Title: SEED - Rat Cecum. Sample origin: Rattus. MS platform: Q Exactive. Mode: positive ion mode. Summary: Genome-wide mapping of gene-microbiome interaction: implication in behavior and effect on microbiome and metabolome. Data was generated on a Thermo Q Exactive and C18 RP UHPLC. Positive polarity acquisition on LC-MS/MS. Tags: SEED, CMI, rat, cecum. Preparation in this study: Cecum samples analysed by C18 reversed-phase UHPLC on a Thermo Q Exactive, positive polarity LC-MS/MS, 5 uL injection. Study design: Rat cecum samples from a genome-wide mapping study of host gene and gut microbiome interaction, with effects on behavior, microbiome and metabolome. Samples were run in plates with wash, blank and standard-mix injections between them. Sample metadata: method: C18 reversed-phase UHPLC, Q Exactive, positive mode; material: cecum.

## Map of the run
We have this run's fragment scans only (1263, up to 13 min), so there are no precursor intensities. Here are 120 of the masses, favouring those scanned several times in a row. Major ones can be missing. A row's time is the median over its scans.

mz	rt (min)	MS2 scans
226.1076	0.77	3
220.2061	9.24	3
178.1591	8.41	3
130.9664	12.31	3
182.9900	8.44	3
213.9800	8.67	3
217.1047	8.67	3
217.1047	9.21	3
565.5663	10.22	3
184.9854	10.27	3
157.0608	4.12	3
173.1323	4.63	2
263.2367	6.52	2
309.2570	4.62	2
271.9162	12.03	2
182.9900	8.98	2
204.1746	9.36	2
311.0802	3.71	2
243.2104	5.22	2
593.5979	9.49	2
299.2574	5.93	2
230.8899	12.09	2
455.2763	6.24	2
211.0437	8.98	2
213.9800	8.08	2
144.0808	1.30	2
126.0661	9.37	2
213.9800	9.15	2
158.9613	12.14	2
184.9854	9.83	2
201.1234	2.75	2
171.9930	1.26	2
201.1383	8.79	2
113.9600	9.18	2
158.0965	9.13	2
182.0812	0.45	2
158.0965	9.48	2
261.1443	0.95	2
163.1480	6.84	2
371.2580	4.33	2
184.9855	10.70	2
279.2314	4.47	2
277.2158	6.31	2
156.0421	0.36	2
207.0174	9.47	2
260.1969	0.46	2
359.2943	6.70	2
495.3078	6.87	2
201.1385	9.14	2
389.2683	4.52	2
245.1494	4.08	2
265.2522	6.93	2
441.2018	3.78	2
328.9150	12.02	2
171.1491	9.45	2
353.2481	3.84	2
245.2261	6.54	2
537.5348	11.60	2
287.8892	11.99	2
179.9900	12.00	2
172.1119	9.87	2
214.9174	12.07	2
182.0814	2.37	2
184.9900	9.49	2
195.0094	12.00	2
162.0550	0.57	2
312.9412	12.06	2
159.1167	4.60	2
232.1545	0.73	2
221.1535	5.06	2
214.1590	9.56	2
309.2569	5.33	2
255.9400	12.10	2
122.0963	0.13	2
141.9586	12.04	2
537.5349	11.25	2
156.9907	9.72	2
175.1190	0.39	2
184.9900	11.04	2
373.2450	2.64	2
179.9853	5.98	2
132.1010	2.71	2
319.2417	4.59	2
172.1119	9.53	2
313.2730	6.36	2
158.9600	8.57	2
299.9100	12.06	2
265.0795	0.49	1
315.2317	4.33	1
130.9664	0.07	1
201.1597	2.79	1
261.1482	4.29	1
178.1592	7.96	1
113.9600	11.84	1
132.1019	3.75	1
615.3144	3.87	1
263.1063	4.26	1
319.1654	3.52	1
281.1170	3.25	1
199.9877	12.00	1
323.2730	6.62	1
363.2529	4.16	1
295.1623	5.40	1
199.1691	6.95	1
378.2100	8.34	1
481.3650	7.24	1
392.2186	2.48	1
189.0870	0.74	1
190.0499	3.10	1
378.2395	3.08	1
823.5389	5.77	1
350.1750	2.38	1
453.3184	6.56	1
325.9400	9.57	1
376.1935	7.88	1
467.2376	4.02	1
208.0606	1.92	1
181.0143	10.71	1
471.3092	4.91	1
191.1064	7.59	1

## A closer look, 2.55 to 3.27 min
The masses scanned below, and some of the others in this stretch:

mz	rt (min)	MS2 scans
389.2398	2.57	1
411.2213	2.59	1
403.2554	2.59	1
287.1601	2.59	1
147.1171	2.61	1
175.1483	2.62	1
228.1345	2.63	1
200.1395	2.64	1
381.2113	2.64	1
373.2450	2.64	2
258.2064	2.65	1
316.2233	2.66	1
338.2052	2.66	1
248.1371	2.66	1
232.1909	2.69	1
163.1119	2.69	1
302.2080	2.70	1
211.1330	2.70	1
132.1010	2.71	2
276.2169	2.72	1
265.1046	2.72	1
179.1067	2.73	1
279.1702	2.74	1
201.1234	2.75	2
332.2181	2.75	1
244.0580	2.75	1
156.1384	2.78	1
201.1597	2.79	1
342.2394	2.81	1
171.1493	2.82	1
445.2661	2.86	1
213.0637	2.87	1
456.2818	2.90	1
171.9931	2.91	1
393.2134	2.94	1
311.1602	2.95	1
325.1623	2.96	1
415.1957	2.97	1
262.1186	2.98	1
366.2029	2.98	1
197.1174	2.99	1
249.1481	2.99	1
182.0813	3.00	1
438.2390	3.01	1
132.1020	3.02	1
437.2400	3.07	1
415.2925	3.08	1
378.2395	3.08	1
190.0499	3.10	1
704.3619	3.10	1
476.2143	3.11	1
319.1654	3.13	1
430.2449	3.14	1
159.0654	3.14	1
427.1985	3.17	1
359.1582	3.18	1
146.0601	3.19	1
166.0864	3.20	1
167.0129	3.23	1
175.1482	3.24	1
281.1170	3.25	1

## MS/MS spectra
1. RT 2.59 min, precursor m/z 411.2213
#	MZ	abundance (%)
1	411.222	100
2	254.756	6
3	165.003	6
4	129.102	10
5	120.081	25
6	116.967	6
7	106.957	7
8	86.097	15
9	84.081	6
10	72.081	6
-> Likely formula C17H32N4O6 ([M+Na]+, ion C17H32N4NaO6+). (p = 0.92). Likely class: Polypeptides. This ion alone may not settle the call.
Peak formulas, by exact mass:
- m/z 411.222 C17H32N4NaO6+ (precursor)
- m/z 165.003 C5H4NNaO4+•
- m/z 129.102 C6H13N2O+
- m/z 120.081 C8H10N+
- m/z 86.097 C5H12N+
- m/z 84.081 C5H10N+
- m/z 72.081 C4H10N+

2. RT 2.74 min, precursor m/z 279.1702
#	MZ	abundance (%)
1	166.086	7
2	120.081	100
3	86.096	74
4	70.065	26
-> Tentatively H-Leu-Phe-OH, CC(C)CC(N)C(=O)NC(Cc1ccccc1)C(=O)O or a related isomer (C15H22N2O3, [M+H]+). (p = 0.52).
Peak formulas, by exact mass:
- m/z 166.086 C9H12NO2+
- m/z 120.081 C8H10N+
- m/z 86.096 C5H12N+
- m/z 70.065 C4H8N+

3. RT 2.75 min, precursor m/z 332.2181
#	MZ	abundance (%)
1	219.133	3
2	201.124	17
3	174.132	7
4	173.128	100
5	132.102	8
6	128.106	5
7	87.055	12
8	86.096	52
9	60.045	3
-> Likely formula C15H29N3O5 ([M+H]+, ion C15H30N3O5+). (p = 0.99). Likely class: Carboxylic acids and derivatives.
Peak formulas, by exact mass:
- m/z 201.124 C9H17N2O3+
- m/z 173.128 C8H17N2O2+
- m/z 132.102 C6H14NO2+
- m/z 128.106 C7H14NO+
- m/z 87.055 C3H7N2O+
- m/z 86.096 C5H12N+
Ranked candidates for C15H29N3O5 [M+H]+:
- Ser-Ile-Ile, CCC(C)C(NC(=O)C(NC(=O)C(N)CO)C(C)CC)C(=O)O: 16%
- Ser-Ile-Leu, CCC(C)C(NC(=O)C(N)CO)C(=O)NC(CC(C)C)C(=O)O: 10%
- Ser-Leu-Leu, CC(C)CC(NC(=O)C(CC(C)C)NC(=O)C(N)CO)C(=O)O: 4%
- Ser-Leu-Ile, CCC(C)C(NC(=O)C(CC(C)C)NC(=O)C(N)CO)C(=O)O: 4%
- not listed: 66%

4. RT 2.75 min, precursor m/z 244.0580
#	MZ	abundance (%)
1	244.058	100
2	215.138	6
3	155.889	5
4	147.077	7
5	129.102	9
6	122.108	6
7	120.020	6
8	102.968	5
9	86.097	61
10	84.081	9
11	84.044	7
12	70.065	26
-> Composition C11H11NNaO4+; not identified further. This ion alone may not settle the call.

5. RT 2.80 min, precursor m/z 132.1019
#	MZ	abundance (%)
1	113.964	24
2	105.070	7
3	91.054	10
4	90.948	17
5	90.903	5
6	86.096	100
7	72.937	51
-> Composition C6H14NO2+; not identified further. May be an in-source fragment.

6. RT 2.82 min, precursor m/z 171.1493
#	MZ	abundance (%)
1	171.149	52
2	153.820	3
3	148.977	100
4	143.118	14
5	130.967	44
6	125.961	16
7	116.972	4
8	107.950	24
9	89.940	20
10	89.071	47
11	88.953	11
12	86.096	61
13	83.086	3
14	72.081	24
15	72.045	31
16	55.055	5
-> Best ion formula, uncertain: C9H19N2O+.

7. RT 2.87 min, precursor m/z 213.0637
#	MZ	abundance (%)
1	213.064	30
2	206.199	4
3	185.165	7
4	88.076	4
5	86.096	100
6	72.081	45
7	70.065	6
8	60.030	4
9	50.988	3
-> Best ion formula, uncertain: C10H10N2NaO2+. This ion alone may not settle the call. Some main peaks are unassigned, so the spectrum may be mixed.

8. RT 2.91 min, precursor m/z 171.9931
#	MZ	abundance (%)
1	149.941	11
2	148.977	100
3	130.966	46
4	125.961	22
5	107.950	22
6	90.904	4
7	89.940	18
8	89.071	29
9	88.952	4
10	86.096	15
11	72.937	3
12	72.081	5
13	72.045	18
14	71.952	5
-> Likely inorganic or metal-containing ion. (p = 0.80)

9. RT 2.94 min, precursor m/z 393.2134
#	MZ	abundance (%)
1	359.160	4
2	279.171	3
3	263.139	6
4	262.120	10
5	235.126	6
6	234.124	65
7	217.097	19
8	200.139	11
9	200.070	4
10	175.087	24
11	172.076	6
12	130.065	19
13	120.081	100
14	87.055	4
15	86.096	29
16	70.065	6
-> Tentatively Asn-Phe-Leu, CC(C)CC(NC(=O)C(Cc1ccccc1)NC(=O)C(N)CC(N)=O)C(=O)O or a related isomer (C19H28N4O5, [M+H]+). (p = 0.53).
Peak formulas, by exact mass:
- m/z 263.139 C14H19N2O3+
- m/z 234.124 C12H16N3O2+
- m/z 217.097 C12H13N2O2+
- m/z 200.139 C9H18N3O2+
- m/z 175.087 C10H11N2O+
- m/z 172.076 C11H10NO+
- m/z 130.065 C9H8N+
- m/z 120.081 C8H10N+
- m/z 87.055 C3H7N2O+
- m/z 86.096 C5H12N+
- m/z 70.065 C4H8N+
Ranked candidates for C19H28N4O5 [M+H]+:
- Asn-Phe-Leu, CC(C)CC(NC(=O)C(Cc1ccccc1)NC(=O)C(N)CC(N)=O)C(=O)O: 32%
- Asn-Phe-Ile, CCC(C)C(NC(=O)C(Cc1ccccc1)NC(=O)C(N)CC(N)=O)C(=O)O: 9%
- not listed: 59%

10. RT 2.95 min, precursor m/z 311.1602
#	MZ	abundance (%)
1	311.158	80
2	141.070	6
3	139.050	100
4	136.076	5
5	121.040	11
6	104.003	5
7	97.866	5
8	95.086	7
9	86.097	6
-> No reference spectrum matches. Formula candidates: C15H23N2O5+ 0.83. If right, neutral C15H22N2O5, [M+H]+. Under C15H23N2O5+: peaks explained: 141.070 C11H9+, 139.050 C6H7N2O2+, 136.076 C8H10NO+, 121.040 C6H5N2O+, 95.086 C7H11+, 86.097 C5H12N+.

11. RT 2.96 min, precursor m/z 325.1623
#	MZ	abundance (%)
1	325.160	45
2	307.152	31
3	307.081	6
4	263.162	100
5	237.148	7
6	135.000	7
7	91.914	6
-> Best ion formula, uncertain: C15H26NaO6+. (p = 0.85).
Peak formulas, by exact mass:
- m/z 325.160 C15H26NaO6+ (precursor)
- m/z 307.152 C15H24NaO5+ (loss of H2O)
- m/z 263.162 C14H24NaO3+ (loss of CH2O3)
- m/z 237.148 C14H21O3+

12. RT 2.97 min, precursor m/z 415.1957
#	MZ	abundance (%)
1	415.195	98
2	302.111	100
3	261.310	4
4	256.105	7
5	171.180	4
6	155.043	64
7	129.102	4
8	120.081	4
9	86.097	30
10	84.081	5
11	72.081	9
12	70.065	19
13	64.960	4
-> Elutes with scan 9, and together they fit one molecule, C19H28N4O5, as [M+H]+ there and [M+Na]+ here. The ion is then C19H28N4NaO5+.
Peak formulas, by exact mass:
- m/z 415.195 C19H28N4NaO5+ (precursor)
- m/z 302.111 C13H17N3NaO4+
- m/z 256.105 C12H15N3NaO2+
- m/z 155.043 C4H8N2NaO3+
- m/z 120.081 C8H10N+
- m/z 86.097 C5H12N+
- m/z 84.081 C5H10N+
- m/z 72.081 C4H10N+
- m/z 70.065 C4H8N+

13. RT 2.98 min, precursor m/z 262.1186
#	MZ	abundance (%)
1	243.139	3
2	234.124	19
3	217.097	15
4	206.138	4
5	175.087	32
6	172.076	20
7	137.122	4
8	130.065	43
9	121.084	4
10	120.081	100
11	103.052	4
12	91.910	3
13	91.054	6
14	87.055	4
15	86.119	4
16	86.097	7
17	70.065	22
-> Likely formula C13H15N3O3 ([M+H]+, ion C13H16N3O3+). (p = 0.81).
Peak formulas, by exact mass:
- m/z 234.124 C12H16N3O2+ (loss of CO)
- m/z 217.097 C12H13N2O2+ (loss of CH3NO)
- m/z 175.087 C10H11N2O+ (loss of C3H5NO2)
- m/z 172.076 C11H10NO+ (loss of C2H6N2O2)
- m/z 130.065 C9H8N+
- m/z 120.081 C8H10N+
- m/z 91.054 C7H7+
- m/z 86.097 C5H12N+
- m/z 70.065 C4H8N+
Ranked candidates:
- 2-[(2S,5S)-5-benzyl-3,6-dioxopiperazin-2-yl]acetamide, NC(=O)CC1NC(=O)C(Cc2ccccc2)NC1=O as [M+H]+ (in silico): 15%
- asparaginyl-phenylalanine, NC(=O)CC(N)C(=O)NC(Cc1ccccc1)C(=O)O as [M+H-H2O]+: 8%
- not listed: 77%

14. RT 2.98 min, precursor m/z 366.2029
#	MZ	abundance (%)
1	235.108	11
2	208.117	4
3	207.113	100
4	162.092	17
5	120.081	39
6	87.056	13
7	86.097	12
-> Likely formula C18H27N3O5 ([M+H]+, ion C18H28N3O5+). (p = 0.99).
Peak formulas, by exact mass:
- m/z 235.108 C12H15N2O3+
- m/z 207.113 C11H15N2O2+
- m/z 162.092 C10H12NO+
- m/z 120.081 C8H10N+
- m/z 87.056 C3H7N2O+
- m/z 86.097 C5H12N+
Ranked candidates for C18H27N3O5 [M+H]+:
- Ser-Phe-Leu, CC(C)CC(NC(=O)C(Cc1ccccc1)NC(=O)C(N)CO)C(=O)O: 20%
- Ser-Phe-Ile, CCC(C)C(NC(=O)C(Cc1ccccc1)NC(=O)C(N)CO)C(=O)O: 14%
- not listed: 66%

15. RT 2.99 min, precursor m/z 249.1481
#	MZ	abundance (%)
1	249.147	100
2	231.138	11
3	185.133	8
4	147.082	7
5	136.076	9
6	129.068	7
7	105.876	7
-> Composition C15H21O3+; not identified further.

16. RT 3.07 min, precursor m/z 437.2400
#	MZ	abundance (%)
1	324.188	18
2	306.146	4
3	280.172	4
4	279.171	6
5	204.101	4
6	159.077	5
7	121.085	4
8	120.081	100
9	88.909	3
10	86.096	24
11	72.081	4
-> Likely formula C21H32N4O6 ([M+H]+, ion C21H33N4O6+). A better scan would help confirm this. (p = 0.86).
Peak formulas, by exact mass:
- m/z 306.146 C15H20N3O4+
- m/z 279.171 C15H23N2O3+
- m/z 204.101 C12H14NO2+
- m/z 159.077 C6H11N2O3+
- m/z 120.081 C8H10N+
- m/z 86.096 C5H12N+

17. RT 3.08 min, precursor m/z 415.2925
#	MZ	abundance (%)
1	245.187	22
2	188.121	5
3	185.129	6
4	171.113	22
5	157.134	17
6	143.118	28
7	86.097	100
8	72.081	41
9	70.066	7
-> Tentatively CC(C)CC(NC(=O)C(CC(C)C)NC(=O)C(NC(=O)C(C)N)C(C)C)C(=O)O or a related isomer (C20H38N4O5, [M+H]+). (p = 0.51).
Peak formulas, by exact mass:
- m/z 245.187 C12H25N2O3+
- m/z 185.129 C9H17N2O2+
- m/z 171.113 C8H15N2O2+
- m/z 157.134 C8H17N2O+
- m/z 143.118 C7H15N2O+
- m/z 86.097 C5H12N+
- m/z 72.081 C4H10N+
- m/z 70.066 C4H8N+

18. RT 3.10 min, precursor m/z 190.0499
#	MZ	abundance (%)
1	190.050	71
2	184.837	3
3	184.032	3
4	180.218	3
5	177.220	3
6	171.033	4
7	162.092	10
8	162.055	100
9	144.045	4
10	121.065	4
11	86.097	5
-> Tentatively Kynurenic acid, O=C(O)c1cc(=O)c2ccccc2[nH]1 (C10H7NO3, [M+H]+). (p = 0.52). Likely class: Quinolines and derivatives.
Peak formulas, by exact mass:
- m/z 190.050 C10H8NO3+ (precursor)
- m/z 162.055 C9H8NO2+ (loss of CO)
Ranked candidates for C10H7NO3 [M+H]+:
- Kynurenic acid, O=C(O)c1cc(=O)c2ccccc2[nH]1: 52%
- 8-hydroxy-2-quinolinecarboxylic acid, O=C(O)c1ccc2cccc(O)c2n1: 7%
- not listed: 41%

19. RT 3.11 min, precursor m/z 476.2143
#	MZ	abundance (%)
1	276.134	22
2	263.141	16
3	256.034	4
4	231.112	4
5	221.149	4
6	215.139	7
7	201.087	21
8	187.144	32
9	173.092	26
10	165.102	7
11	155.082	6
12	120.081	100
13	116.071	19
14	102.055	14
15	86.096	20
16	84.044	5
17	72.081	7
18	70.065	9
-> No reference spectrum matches. No formula scored well. Fragments with one fitting formula: 173.092 C7H13N2O3+, 165.102 C9H13N2O+, 155.082 C7H11N2O2+, 120.081 C8H10N+, 116.071 C5H10NO2+, 102.055 C4H8NO2+, 86.096 C5H12N+, 84.044 C4H6NO+, 72.081 C4H10N+, 70.065 C4H8N+.

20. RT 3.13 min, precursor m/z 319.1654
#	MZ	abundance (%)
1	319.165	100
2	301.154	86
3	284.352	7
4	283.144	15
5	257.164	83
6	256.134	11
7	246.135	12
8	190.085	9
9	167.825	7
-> Best ion formula, uncertain: C17H23N2O4+. (p = 0.53).
Peak formulas, by exact mass:
- m/z 319.165 C17H23N2O4+ (precursor)
- m/z 301.154 C17H21N2O3+ (loss of H2O)
- m/z 283.144 C17H19N2O2+ (loss of 2 H2O)
- m/z 257.164 C16H21N2O+ (loss of CH2O3)
- m/z 256.134 C16H18NO2+ (loss of CH5NO2)
- m/z 190.085 C11H12NO2+
Ranked candidates for C17H22N2O4 [M+H]+:
- CCc1c(Cc2[nH]c(C(=O)O)c(C)c2CC)[nH]c(C(=O)O)c1C: 15%
- Cc1[nH]c(C(=O)O)c(C)c1CCCc1c(C)[nH]c(C(=O)O)c1C: 4%
- not listed: 81%

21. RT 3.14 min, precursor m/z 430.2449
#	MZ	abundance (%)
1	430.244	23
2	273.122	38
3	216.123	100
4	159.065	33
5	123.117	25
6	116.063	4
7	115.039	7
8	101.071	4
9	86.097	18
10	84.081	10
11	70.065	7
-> Best ion formula, uncertain: C21H36NO8+. A better scan would help confirm this. (p = 0.67).
Peak formulas, by exact mass:
- m/z 430.244 C21H36NO8+ (precursor)
- m/z 216.123 C10H18NO4+
- m/z 159.065 C7H11O4+
- m/z 123.117 C9H15+
- m/z 115.039 C5H7O3+
- m/z 86.097 C5H12N+
- m/z 84.081 C5H10N+
- m/z 70.065 C4H8N+
Ranked candidates for C21H35NO8 [M+H]+:
- COC(=O)CCC(=O)OCCN1C(C)(C)CC(OC(=O)CCC(=O)OC)CC1(C)C: 42%
- not listed: 58%

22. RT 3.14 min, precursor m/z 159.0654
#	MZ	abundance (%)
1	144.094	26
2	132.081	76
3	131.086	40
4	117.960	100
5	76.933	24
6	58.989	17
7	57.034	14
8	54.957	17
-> Best ion formula, uncertain: C7H11O4+. A better scan would help confirm this.

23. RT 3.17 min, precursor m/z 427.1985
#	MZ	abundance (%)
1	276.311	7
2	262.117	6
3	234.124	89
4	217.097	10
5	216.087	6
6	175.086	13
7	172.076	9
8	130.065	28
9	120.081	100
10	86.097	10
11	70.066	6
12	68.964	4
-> Likely Asn-Phe-Phe, NC(=O)CC(N)C(=O)NC(Cc1ccccc1)C(=O)NC(Cc1ccccc1)C(=O)O or a close isomer (C22H26N4O5, [M+H]+). (p = 0.74).
Peak formulas, by exact mass:
- m/z 234.124 C12H16N3O2+
- m/z 217.097 C12H13N2O2+
- m/z 216.087 C9H14NO5+
- m/z 175.086 C10H11N2O+
- m/z 172.076 C11H10NO+
- m/z 130.065 C9H8N+
- m/z 120.081 C8H10N+
- m/z 86.097 C5H12N+
- m/z 70.066 C4H8N+

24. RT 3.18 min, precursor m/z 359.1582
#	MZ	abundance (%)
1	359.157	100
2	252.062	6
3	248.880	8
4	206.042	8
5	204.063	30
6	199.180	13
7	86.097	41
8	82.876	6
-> Likely formula C17H24N2O5 ([M+Na]+, ion C17H24N2NaO5+). A better scan would help confirm this. (p = 0.73).
Peak formulas, by exact mass:
- m/z 359.157 C17H24N2NaO5+ (precursor)
- m/z 206.042 C8H9NNaO4+
- m/z 204.063 C9H11NNaO3+
- m/z 86.097 C5H12N+

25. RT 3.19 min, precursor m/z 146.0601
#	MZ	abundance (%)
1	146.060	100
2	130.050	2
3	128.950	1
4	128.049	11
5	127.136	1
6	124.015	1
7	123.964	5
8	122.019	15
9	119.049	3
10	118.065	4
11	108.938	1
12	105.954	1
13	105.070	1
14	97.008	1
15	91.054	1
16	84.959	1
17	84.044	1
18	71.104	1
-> Composition C9H8NO+; not identified further.

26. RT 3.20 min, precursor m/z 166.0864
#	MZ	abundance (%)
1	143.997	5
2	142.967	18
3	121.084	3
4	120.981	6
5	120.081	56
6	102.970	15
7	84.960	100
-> Composition C9H12NO2+; not identified further. Some main peaks are unassigned, so the spectrum may be mixed.

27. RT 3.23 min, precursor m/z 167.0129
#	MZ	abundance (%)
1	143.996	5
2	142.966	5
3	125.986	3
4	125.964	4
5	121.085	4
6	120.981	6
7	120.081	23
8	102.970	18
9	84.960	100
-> Reads as calcium adduct ion (CaC5H7N2O2+). (p = 0.86)

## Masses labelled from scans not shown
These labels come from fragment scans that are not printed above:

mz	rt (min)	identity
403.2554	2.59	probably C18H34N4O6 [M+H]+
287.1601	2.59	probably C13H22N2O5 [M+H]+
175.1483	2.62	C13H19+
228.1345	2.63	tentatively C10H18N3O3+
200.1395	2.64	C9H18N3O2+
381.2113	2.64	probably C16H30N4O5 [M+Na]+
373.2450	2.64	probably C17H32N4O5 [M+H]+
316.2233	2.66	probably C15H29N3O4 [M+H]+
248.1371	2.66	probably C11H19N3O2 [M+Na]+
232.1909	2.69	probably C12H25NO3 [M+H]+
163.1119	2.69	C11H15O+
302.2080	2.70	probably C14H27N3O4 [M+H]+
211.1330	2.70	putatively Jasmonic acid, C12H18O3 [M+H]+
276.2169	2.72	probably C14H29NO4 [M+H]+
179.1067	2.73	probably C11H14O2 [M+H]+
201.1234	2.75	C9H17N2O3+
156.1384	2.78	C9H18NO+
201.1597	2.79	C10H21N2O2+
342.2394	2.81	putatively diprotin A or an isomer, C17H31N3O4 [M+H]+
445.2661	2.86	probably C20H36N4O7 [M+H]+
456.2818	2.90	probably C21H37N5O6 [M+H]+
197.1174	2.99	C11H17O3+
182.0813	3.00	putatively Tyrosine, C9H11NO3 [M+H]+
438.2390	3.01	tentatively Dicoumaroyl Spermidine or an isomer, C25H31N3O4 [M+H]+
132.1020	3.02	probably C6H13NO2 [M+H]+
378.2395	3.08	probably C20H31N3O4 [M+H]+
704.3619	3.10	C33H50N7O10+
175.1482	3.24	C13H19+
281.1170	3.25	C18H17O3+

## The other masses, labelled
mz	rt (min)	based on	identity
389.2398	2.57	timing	probably [M+H]+ of the molecule that gives 411.2213 (C17H32N4O6)
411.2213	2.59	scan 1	probably C17H32N4O6 [M+Na]+
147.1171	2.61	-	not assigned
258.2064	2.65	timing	probably [M+H-H2O]+ of the molecule that gives 276.2169 (C14H29NO4)
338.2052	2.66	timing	probably [M+Na]+ of the molecule that gives 316.2233 (C15H29N3O4)
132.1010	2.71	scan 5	probably C6H14NO2+
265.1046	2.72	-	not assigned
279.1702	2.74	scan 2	tentatively H-Leu-Phe-OH or an isomer, C15H22N2O3 [M+H]+
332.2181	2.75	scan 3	probably C15H29N3O5 [M+H]+
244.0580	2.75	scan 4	probably C11H11NNaO4+
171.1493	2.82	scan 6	tentatively C9H19N2O+
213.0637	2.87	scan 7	tentatively C10H10N2NaO2+ (the spectrum may be mixed)
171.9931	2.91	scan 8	probably an inorganic or metal-containing ion
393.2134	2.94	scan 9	tentatively Asn-Phe-Leu or an isomer, C19H28N4O5 [M+H]+
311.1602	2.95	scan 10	not assigned
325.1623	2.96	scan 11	tentatively C15H26NaO6+
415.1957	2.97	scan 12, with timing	probably [M+Na]+ of the molecule that gives 393.2134 (tentatively Asn-Phe-Leu or an isomer)
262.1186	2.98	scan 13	probably C13H15N3O3 [M+H]+
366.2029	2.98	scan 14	probably C18H27N3O5 [M+H]+
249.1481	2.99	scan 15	probably C15H21O3+
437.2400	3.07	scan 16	probably C21H32N4O6 [M+H]+
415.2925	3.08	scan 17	tentatively CC(C)CC(NC(=O)C(CC(C)C)NC(=O)C(NC(=O)C(C)N)C(C)C)C(=O)O or an isomer, C20H38N4O5 [M+H]+
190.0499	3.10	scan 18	tentatively Kynurenic acid, C10H7NO3 [M+H]+
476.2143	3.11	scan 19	not assigned
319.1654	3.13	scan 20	tentatively C17H23N2O4+
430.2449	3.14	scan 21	tentatively C21H36NO8+
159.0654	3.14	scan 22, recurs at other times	tentatively C7H11O4+ (perhaps background, or a peak's tail)
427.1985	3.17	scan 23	likely Asn-Phe-Phe or an isomer, C22H26N4O5 [M+H]+
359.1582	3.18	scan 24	probably C17H24N2O5 [M+Na]+
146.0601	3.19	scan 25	probably C9H8NO+
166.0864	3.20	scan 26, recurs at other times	probably C9H12NO2+ (the spectrum may be mixed) (perhaps background, or a peak's tail)
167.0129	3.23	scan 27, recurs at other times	probably a calcium adduct ion (perhaps background, or a peak's tail)

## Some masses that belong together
- At 2.59 min, 2 masses probably come from one molecule, C17H32N4O6: 411.2213 [M+Na]+ and 389.2398 [M+H]+.
- At 2.66 min, 2 masses probably come from one molecule, C15H29N3O4: 316.2233 [M+H]+ and 338.2052 [M+Na]+.
- At 2.72 min, 2 masses probably come from one molecule, C14H29NO4: 276.2169 [M+H]+ and 258.2064 [M+H-H2O]+.
- At 2.94 min, 2 masses probably come from one molecule, tentatively Asn-Phe-Leu or an isomer (C19H28N4O5): 393.2134 [M+H]+ and 415.1957 [M+Na]+.